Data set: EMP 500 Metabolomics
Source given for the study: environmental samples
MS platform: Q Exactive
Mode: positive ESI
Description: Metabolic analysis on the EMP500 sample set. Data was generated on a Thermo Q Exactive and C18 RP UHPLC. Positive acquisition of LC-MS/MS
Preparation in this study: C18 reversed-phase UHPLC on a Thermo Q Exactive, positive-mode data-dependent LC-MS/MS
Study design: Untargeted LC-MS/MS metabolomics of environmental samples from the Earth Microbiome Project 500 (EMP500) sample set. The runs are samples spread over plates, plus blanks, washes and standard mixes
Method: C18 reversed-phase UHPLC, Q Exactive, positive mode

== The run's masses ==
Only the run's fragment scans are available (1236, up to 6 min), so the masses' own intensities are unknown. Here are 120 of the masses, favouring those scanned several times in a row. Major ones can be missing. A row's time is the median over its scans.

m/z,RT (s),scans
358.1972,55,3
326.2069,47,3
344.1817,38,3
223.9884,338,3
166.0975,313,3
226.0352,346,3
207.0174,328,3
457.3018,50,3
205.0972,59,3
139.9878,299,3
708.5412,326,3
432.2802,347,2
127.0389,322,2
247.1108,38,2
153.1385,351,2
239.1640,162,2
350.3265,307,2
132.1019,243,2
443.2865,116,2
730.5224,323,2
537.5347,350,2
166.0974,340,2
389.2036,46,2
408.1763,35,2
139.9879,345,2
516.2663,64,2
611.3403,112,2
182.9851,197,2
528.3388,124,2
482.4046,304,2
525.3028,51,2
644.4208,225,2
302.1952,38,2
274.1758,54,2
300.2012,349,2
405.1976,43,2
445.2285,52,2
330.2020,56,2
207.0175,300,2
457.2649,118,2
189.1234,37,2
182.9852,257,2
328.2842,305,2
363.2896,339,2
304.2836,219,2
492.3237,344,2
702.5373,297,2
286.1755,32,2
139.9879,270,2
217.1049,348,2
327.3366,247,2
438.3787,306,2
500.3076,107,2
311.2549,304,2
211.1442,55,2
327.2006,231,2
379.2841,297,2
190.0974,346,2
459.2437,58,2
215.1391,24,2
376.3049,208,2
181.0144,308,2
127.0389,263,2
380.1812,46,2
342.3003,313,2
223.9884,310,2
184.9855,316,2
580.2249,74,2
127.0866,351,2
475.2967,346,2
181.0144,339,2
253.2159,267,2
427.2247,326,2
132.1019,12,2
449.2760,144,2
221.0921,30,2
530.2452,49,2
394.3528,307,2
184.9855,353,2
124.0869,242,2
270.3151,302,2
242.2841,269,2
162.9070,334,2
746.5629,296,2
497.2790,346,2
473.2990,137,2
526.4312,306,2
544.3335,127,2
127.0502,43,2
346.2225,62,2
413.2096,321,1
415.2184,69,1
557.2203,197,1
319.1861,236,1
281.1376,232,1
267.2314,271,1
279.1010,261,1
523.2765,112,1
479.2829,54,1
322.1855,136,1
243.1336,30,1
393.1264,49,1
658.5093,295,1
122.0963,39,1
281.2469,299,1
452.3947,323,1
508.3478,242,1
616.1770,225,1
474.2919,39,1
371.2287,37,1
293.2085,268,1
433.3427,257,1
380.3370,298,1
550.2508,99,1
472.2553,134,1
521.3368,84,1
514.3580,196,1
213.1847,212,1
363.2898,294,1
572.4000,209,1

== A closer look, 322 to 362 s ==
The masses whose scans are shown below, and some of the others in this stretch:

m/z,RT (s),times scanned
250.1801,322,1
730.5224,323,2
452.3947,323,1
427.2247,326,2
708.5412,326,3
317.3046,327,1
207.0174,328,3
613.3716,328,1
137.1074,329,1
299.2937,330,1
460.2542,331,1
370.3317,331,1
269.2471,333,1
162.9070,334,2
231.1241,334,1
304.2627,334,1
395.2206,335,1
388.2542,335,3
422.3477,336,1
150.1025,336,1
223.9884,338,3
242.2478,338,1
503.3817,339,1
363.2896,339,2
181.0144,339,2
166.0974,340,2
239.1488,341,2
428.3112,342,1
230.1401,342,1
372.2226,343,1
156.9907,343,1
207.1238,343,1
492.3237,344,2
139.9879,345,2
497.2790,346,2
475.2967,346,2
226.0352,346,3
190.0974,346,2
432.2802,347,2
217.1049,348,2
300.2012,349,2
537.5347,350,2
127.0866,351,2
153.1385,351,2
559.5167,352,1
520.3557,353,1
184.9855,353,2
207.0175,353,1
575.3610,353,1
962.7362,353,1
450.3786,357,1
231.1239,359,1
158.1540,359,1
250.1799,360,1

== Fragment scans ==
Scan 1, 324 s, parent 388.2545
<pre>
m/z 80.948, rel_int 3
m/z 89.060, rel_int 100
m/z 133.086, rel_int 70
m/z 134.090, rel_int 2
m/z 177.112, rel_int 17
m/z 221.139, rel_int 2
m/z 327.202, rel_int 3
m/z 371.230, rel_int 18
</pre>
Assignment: Likely Octaethylene glycol, OCCOCCOCCOCCOCCOCCOCCOCCO (C16H34O9, [M+NH4]+). Estimated probability 0.90.
Ranked candidates for C16H34O9 [M+NH4]+: Octaethylene glycol, OCCOCCOCCOCCOCCOCCOCCOCCO, p=0.90; other, p=0.10
Peak formulas, by exact mass: 89.060: C4H9O2+ from *CCOCCO; 133.086: C6H13O3+ from *CCOCCOCCO; 177.112: C8H17O4+ from *CCOCCOCCOCCO

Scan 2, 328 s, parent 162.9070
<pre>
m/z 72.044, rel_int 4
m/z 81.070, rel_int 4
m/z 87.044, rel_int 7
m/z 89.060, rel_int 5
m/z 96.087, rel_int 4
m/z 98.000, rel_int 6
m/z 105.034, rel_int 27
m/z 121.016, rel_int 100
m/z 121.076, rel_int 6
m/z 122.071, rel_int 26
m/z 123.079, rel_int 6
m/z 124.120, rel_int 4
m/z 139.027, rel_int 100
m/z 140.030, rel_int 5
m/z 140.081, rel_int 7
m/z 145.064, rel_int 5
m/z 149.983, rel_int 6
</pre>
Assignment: No confident match or formula.

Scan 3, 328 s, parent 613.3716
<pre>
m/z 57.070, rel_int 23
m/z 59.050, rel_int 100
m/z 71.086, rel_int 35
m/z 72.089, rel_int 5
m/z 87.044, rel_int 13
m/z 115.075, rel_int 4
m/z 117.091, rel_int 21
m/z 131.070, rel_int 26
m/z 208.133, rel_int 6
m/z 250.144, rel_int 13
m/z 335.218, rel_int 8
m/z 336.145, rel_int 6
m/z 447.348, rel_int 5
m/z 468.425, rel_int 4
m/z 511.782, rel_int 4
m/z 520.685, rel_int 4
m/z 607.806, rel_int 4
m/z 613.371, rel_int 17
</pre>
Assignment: By mass alone: 117.091 C6H13O2+, 87.044 C4H7O2+, 71.086 C5H11+, 59.050 C3H7O+, 57.070 C4H9+.

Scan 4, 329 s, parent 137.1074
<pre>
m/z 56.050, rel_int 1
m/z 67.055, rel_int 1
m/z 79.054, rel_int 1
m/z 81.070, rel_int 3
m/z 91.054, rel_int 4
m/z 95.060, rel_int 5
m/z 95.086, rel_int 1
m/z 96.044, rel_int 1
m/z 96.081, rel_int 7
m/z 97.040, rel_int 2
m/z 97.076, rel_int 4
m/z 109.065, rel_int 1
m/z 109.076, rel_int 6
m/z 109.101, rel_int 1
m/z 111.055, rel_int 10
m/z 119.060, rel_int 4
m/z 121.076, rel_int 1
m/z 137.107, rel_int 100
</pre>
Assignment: Ion formula C8H13N2+; adduct and structure open. Estimated probability 0.93.
Peak formulas, by exact mass: 56.050: C3H6N+; 67.055: C5H7+; 79.054: C6H7+; 81.070: C6H9+; 91.054: C7H7+; 95.060: C5H7N2+; 95.086: C7H11+; 96.081: C6H10N+; 97.076: C5H9N2+; 109.076: C6H9N2+; 121.076: C7H9N2+; 137.107: C8H13N2+ (precursor)

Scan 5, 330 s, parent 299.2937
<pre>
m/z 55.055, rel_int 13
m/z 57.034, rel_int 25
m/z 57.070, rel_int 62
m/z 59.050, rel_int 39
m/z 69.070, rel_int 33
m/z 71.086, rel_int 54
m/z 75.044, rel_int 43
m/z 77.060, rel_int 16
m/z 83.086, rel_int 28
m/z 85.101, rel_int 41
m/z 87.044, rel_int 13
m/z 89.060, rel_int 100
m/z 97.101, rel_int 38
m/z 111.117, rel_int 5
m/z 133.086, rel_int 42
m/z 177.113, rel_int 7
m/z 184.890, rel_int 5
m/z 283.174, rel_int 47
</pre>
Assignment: Tentative composition C19H39O2+. Estimated probability 0.70.
Ranked candidates for C19H38O2 [M+H]+: 2-pentadecyl-1,3-dioxane, CCCCCCCCCCCCCCCC1OCCCO1, p=0.06; 2,2-dimethyl-4-tetradecyl-1,3-dioxolane, CCCCCCCCCCCCCCC1COC(C)(C)O1, p=0.05; other, p=0.89
Peak formulas, by exact mass: 55.055: C4H7+; 57.034: C3H5O+; 57.070: C4H9+; 59.050: C3H7O+; 69.070: C5H9+; 71.086: C5H11+; 75.044: C3H7O2+; 77.060: C3H9O2+; 83.086: C6H11+; 85.101: C6H13+; 87.044: C4H7O2+; 97.101: C7H13+; 111.117: C8H15+

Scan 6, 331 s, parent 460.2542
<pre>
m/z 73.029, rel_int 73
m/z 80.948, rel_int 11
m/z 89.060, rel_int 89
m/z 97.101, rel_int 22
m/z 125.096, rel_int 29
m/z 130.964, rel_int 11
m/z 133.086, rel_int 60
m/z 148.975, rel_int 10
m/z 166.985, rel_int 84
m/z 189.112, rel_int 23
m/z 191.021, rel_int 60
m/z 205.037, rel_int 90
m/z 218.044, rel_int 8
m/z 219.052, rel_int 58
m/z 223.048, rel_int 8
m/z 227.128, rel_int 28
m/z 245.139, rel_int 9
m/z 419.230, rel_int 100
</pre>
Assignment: By mass alone: 125.096 C8H13O+, 97.101 C7H13+, 89.060 C4H9O2+, 73.029 C3H5O2+. Commonly read as 89.060 (polyethylene glycol unit), though other structures fit.

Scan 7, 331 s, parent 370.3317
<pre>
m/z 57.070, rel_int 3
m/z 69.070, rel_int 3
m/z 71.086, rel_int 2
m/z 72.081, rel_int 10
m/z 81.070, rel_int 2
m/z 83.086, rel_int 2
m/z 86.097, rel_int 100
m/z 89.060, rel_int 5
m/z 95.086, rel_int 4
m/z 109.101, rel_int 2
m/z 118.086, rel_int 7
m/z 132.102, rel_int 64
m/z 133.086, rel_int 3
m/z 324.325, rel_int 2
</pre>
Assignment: Ion C22H44NO3+, likely [M+H]+ of C22H43NO3; structure open. Estimated probability 0.99. Likely class: Carboxylic acids and derivatives.
Peak formulas, by exact mass: 72.081: C4H10N+; 86.097: C5H12N+; 95.086: C7H11+; 118.086: C5H12NO2+; 132.102: C6H14NO2+

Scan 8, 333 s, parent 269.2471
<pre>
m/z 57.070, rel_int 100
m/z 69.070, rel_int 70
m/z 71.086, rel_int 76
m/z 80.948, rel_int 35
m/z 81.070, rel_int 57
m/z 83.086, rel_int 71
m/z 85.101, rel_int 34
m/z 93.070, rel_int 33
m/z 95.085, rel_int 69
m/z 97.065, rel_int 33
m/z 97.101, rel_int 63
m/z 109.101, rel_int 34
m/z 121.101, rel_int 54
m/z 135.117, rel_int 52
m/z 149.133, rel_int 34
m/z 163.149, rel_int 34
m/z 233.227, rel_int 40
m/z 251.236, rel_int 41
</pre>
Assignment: Ion formula C17H33O2+; adduct and structure open. Estimated probability 1.00. Likely class: Fatty Acyls.
Ranked candidates for C17H34O3 [M+H-H2O]+: methyl 7-hydroxyhexadecanoate, CCCCCCCCCC(O)CCCCCC(=O)OC, p=0.07; methyl 10-hydroxyhexadecanoate, CCCCCCC(O)CCCCCCCCC(=O)OC, p=0.07; methyl 8-hydroxyhexadecanoate, CCCCCCCCC(O)CCCCCCC(=O)OC, p=0.06; methyl 6-hydroxyhexadecanoate, CCCCCCCCCCC(O)CCCCC(=O)OC, p=0.05; methyl 9-hydroxyhexadecanoate, CCCCCCCC(O)CCCCCCCC(=O)OC, p=0.03; other, p=0.72
Peak formulas, by exact mass: 57.070: C4H9+; 69.070: C5H9+; 71.086: C5H11+; 81.070: C6H9+; 83.086: C6H11+; 85.101: C6H13+; 93.070: C7H9+; 95.085: C7H11+; 97.065: C6H9O+; 97.101: C7H13+; 109.101: C8H13+; 121.101: C9H13+; 135.117: C10H15+; 233.227: C17H29+; 251.236: C17H31O+

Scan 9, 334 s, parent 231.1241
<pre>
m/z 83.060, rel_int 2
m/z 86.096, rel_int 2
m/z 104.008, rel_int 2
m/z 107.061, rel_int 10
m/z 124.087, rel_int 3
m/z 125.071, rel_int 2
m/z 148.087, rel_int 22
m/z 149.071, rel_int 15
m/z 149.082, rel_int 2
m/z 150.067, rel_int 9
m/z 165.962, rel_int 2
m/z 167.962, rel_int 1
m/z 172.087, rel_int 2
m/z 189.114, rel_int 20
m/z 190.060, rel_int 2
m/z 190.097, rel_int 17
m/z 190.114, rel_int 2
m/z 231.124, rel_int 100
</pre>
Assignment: Ion formula C12H15N4O+; adduct and structure open. Estimated probability 1.00.
Peak formulas, by exact mass: 83.060: C4H7N2+; 107.061: C6H7N2+; 124.087: C6H10N3+; 125.071: C6H9N2O+; 148.087: C8H10N3+; 149.071: C8H9N2O+; 149.082: C7H9N4+; 150.067: C7H8N3O+; 172.087: C10H10N3+; 189.114: C10H13N4+; 190.097: C10H12N3O+; 231.124: C12H15N4O+ (precursor)

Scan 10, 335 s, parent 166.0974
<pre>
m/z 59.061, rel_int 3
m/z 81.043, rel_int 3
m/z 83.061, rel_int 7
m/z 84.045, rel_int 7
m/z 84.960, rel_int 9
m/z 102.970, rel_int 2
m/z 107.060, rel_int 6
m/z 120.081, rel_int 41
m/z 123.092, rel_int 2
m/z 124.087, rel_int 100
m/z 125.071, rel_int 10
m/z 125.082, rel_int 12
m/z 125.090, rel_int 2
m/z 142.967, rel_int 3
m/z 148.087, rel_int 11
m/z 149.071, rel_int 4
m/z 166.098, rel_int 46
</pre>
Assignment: Ion formula C8H12N3O+; adduct and structure open. Estimated probability 0.99.
Peak formulas, by exact mass: 83.061: C4H7N2+; 84.045: C4H6NO+; 107.060: C6H7N2+; 124.087: C6H10N3+; 125.071: C6H9N2O+; 148.087: C8H10N3+; 149.071: C8H9N2O+; 166.098: C8H12N3O+ (precursor)

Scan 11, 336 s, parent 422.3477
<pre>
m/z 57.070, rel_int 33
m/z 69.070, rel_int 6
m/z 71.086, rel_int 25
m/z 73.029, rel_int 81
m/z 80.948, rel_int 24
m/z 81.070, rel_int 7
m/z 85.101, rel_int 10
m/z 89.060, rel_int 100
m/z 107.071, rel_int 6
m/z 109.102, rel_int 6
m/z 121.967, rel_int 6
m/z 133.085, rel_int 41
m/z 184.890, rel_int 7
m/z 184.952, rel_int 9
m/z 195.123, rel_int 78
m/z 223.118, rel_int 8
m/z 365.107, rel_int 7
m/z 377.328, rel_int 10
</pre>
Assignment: Ion C22H48NO6+, likely [M+NH4]+ of C22H44O6; structure open. Estimated probability 0.92.
Ranked candidates for C22H44O6 [M+NH4]+: CCCCCCCCCCCCCOCCOCCOCCOCCOC=O (in silico), p=0.20; other, p=0.80
Peak formulas, by exact mass: 57.070: C4H9+; 69.070: C5H9+; 71.086: C5H11+; 73.029: C3H5O2+; 81.070: C6H9+; 85.101: C6H13+; 107.071: C4H11O3+; 109.102: C8H13+; 195.123: C8H19O5+; 223.118: C9H19O6+; 377.328: C21H45O5+

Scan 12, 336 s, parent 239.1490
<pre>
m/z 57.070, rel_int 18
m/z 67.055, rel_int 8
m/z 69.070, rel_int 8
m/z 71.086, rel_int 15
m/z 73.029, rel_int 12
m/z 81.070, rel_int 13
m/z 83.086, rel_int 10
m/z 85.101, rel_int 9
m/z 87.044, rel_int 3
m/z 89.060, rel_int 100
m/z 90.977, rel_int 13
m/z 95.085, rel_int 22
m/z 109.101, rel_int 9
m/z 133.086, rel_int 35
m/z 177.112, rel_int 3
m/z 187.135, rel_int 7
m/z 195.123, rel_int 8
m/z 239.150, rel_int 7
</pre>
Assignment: Ion formula C10H23O6+; adduct and structure open. Estimated probability 0.98.
Peak formulas, by exact mass: 57.070: C4H9+; 67.055: C5H7+; 69.070: C5H9+; 71.086: C5H11+; 73.029: C3H5O2+; 81.070: C6H9+; 83.086: C6H11+; 85.101: C6H13+; 89.060: C4H9O2+; 95.085: C7H11+; 109.101: C8H13+; 133.086: C6H13O3+; 195.123: C8H19O5+; 239.150: C10H23O6+ (precursor)

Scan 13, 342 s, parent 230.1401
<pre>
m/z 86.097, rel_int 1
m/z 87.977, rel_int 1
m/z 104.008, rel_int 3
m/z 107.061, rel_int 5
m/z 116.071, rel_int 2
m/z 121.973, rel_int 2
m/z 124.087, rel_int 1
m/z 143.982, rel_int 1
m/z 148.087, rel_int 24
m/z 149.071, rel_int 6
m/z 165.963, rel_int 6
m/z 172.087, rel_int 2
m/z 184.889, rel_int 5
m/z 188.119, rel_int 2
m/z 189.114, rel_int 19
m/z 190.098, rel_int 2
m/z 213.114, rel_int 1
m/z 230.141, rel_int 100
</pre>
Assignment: Ion formula C12H16N5+; adduct and structure open. Estimated probability 0.94.
Peak formulas, by exact mass: 86.097: C5H12N+; 107.061: C6H7N2+; 124.087: C6H10N3+; 148.087: C8H10N3+; 172.087: C10H10N3+; 188.119: C11H14N3+; 189.114: C10H13N4+; 213.114: C12H13N4+; 230.141: C12H16N5+ (precursor)

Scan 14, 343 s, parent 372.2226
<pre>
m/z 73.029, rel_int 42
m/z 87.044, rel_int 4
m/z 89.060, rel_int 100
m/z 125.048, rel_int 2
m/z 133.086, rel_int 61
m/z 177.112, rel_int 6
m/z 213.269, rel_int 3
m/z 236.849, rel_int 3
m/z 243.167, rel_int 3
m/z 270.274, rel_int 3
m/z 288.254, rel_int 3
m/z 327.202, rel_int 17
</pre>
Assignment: Ion C15H34NO9+, likely [M+NH4]+ of C15H30O9; structure open. Estimated probability 0.99.
Ranked candidates for C15H30O9 [M+NH4]+: O=COCCOCCOCCOCCOCCOCCOCCO (in silico), p=0.22; O=C(O)CCOCCOCCOCCOCCOCCOCCO, p=0.05; other, p=0.73
Peak formulas, by exact mass: 73.029: C3H5O2+; 89.060: C4H9O2+; 133.086: C6H13O3+; 177.112: C8H17O4+; 327.202: C14H31O8+

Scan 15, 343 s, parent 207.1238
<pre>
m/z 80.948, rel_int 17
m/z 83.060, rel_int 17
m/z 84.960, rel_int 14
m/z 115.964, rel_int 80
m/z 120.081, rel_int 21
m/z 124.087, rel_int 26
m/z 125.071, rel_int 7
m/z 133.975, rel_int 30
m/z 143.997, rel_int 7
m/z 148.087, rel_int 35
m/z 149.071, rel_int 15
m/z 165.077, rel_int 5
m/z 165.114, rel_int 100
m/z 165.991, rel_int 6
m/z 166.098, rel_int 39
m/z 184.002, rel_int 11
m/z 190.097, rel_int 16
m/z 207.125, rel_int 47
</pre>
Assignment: Ion formula C10H15N4O+; adduct and structure open. Estimated probability 0.95.
Peak formulas, by exact mass: 83.060: C4H7N2+; 120.081: C8H10N+; 124.087: C6H10N3+; 125.071: C6H9N2O+; 148.087: C8H10N3+; 149.071: C8H9N2O+; 165.077: C7H9N4O+; 165.114: C8H13N4+; 166.098: C8H12N3O+; 190.097: C10H12N3O+; 207.125: C10H15N4O+ (precursor)

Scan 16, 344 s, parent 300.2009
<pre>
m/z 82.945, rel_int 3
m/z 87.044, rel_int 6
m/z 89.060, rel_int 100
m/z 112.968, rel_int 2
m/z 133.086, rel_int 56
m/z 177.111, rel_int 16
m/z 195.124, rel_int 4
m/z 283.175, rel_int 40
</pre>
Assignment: Hexaethylene glycol, OCCOCCOCCOCCOCCOCCO; C12H26O7, [M+NH4]+. No standard was run. Estimated probability 0.94.
Ranked candidates for C12H26O7 [M+NH4]+: Hexaethylene glycol, OCCOCCOCCOCCOCCOCCO, p=0.94; other, p=0.06
Peak formulas, by exact mass: 87.044: C4H7O2+; 89.060: C4H9O2+ from *CCOCCO; 133.086: C6H13O3+ from *CCOCCOCCO; 283.175: C12H27O7+

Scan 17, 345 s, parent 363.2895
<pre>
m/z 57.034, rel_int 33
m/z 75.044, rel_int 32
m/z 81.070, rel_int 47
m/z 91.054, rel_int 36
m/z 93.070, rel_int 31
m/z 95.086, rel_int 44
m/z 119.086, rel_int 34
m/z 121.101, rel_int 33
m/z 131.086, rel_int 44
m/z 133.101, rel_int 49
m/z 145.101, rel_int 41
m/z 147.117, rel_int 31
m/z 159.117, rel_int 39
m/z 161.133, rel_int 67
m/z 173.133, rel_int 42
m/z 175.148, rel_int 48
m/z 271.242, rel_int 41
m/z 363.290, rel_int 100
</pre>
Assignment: Tentative composition C23H39O3+. Estimated probability 0.70.
Peak formulas, by exact mass: 57.034: C3H5O+; 75.044: C3H7O2+; 81.070: C6H9+; 91.054: C7H7+; 93.070: C7H9+; 95.086: C7H11+; 119.086: C9H11+; 121.101: C9H13+; 131.086: C10H11+; 133.101: C10H13+; 145.101: C11H13+; 147.117: C11H15+; 159.117: C12H15+; 161.133: C12H17+; 173.133: C13H17+; 175.148: C13H19+; 271.242: C20H31+; 363.290: C23H39O3+ (precursor)

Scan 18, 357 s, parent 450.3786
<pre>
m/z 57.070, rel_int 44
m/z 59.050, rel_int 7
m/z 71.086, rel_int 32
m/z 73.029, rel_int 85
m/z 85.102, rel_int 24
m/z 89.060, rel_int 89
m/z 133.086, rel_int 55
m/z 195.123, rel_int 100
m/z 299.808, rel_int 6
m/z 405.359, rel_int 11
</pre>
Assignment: Ion C24H52NO6+, likely [M+NH4]+ of C24H48O6; structure open. Estimated probability 0.98. Likely class: Carboxylic acids and derivatives.
Ranked candidates for C24H48O6 [M+NH4]+: CCCCCCCCCCCCCCCOCCOCCOCCOCCOC=O (in silico), p=0.20; other, p=0.80
Peak formulas, by exact mass: 57.070: C4H9+; 59.050: C3H7O+; 71.086: C5H11+; 73.029: C3H5O2+; 85.102: C6H13+; 195.123: C8H19O5+; 405.359: C23H49O5+

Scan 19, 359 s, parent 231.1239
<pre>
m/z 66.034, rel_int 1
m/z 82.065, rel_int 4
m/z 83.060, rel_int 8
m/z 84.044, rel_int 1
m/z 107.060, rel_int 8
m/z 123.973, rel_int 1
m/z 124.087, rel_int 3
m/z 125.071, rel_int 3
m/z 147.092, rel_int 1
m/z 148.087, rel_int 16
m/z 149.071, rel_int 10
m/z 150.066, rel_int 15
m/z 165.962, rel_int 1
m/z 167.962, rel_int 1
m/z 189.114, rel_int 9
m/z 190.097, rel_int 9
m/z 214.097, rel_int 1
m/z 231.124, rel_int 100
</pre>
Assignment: Ion formula C12H15N4O+; adduct and structure open. Estimated probability 0.97.
Peak formulas, by exact mass: 66.034: C4H4N+; 82.065: C5H8N+; 83.060: C4H7N2+; 84.044: C4H6NO+; 107.060: C6H7N2+; 124.087: C6H10N3+; 125.071: C6H9N2O+; 147.092: C9H11N2+; 148.087: C8H10N3+; 149.071: C8H9N2O+; 150.066: C7H8N3O+; 189.114: C10H13N4+; 190.097: C10H12N3O+; 214.097: C12H12N3O+; 231.124: C12H15N4O+ (precursor)

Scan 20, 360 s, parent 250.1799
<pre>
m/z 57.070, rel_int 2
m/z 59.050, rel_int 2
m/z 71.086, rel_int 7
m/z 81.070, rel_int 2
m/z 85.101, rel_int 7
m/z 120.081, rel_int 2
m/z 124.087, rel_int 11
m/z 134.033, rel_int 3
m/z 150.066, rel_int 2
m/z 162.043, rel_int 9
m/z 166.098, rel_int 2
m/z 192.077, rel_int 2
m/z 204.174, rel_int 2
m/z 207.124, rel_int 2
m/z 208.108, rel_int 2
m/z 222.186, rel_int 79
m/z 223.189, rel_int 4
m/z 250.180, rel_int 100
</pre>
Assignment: Ion C15H24NO2+, likely [M+H]+ of C15H23NO2; structure open. Estimated probability 0.97.
Peak formulas, by exact mass: 71.086: C5H11+; 85.101: C6H13+; 222.186: C14H24NO+; 250.180: C15H24NO2+ (precursor)

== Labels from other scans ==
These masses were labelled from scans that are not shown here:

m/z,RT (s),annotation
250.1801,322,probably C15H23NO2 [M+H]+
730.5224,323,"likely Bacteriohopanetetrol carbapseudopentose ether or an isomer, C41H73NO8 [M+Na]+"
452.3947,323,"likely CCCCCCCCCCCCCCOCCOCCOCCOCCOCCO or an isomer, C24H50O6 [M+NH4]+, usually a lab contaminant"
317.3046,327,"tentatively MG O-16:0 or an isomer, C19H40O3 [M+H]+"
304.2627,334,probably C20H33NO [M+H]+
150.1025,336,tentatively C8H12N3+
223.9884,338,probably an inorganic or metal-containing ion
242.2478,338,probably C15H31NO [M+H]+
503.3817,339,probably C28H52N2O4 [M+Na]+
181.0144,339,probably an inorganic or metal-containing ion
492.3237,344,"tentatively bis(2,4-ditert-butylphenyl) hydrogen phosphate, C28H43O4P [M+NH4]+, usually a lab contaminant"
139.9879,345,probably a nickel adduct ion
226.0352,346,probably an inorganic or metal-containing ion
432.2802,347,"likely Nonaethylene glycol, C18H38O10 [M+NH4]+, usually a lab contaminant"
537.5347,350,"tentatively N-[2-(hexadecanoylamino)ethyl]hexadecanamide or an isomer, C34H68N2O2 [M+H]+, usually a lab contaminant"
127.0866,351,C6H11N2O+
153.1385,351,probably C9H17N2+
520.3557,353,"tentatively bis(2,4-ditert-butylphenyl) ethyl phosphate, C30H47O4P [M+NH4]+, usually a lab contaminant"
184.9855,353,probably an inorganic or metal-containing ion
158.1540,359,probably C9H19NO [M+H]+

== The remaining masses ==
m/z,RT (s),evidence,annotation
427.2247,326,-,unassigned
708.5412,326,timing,probably [M+H]+ of the molecule that gives 730.5224 (C41H73NO8)
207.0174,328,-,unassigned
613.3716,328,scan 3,unassigned
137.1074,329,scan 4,C8H13N2+
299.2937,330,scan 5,tentatively C19H39O2+
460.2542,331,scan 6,unassigned
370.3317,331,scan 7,probably C22H43NO3 [M+H]+
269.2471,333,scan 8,C17H33O2+
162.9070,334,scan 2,unassigned
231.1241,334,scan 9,C12H15N4O+
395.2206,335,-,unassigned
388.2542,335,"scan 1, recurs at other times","likely Octaethylene glycol, C16H34O9 [M+NH4]+, usually a lab contaminant (perhaps background, or a peak's tail)"
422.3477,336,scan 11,probably C22H44O6 [M+NH4]+
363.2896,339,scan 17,tentatively C23H39O3+
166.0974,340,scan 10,C8H12N3O+
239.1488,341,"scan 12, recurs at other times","C10H23O6+ (perhaps background, or a peak's tail)"
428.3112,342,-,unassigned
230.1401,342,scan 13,C12H16N5+
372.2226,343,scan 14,probably C15H30O9 [M+NH4]+
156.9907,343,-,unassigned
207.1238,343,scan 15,C10H15N4O+
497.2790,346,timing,"probably [M+Na]+ of the molecule that gives 492.3237 (C28H43O4P), usually a lab contaminant"
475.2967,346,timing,"probably [M+H]+ of the molecule that gives 492.3237 (C28H43O4P), usually a lab contaminant"
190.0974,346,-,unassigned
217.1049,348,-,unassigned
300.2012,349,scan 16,"Hexaethylene glycol, C12H26O7 [M+NH4]+, usually a lab contaminant"
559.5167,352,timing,"probably [M+Na]+ of the molecule that gives 537.5347 (tentatively N-[2-(hexadecanoylamino)ethyl]hexadecanamide or an isomer), usually a lab contaminant"
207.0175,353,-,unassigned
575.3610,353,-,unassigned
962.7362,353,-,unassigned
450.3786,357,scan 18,probably C24H48O6 [M+NH4]+
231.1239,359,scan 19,C12H15N4O+
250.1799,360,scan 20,probably C15H23NO2 [M+H]+

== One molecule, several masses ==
- At 323 s, 2 masses probably come from one molecule, likely Bacteriohopanetetrol carbapseudopentose ether or an isomer (C41H73NO8): 730.5224 [M+Na]+ and 708.5412 [M+H]+.
- At 344 s, 3 masses probably come from one molecule, tentatively bis(2,4-ditert-butylphenyl) hydrogen phosphate (C28H43O4P), usually a lab contaminant: 492.3237 [M+NH4]+, 475.2967 [M+H]+ and 497.2790 [M+Na]+.
- At 350 s, 2 masses probably come from one molecule, tentatively N-[2-(hexadecanoylamino)ethyl]hexadecanamide or an isomer (C34H68N2O2), usually a lab contaminant: 537.5347 [M+H]+ and 559.5167 [M+Na]+.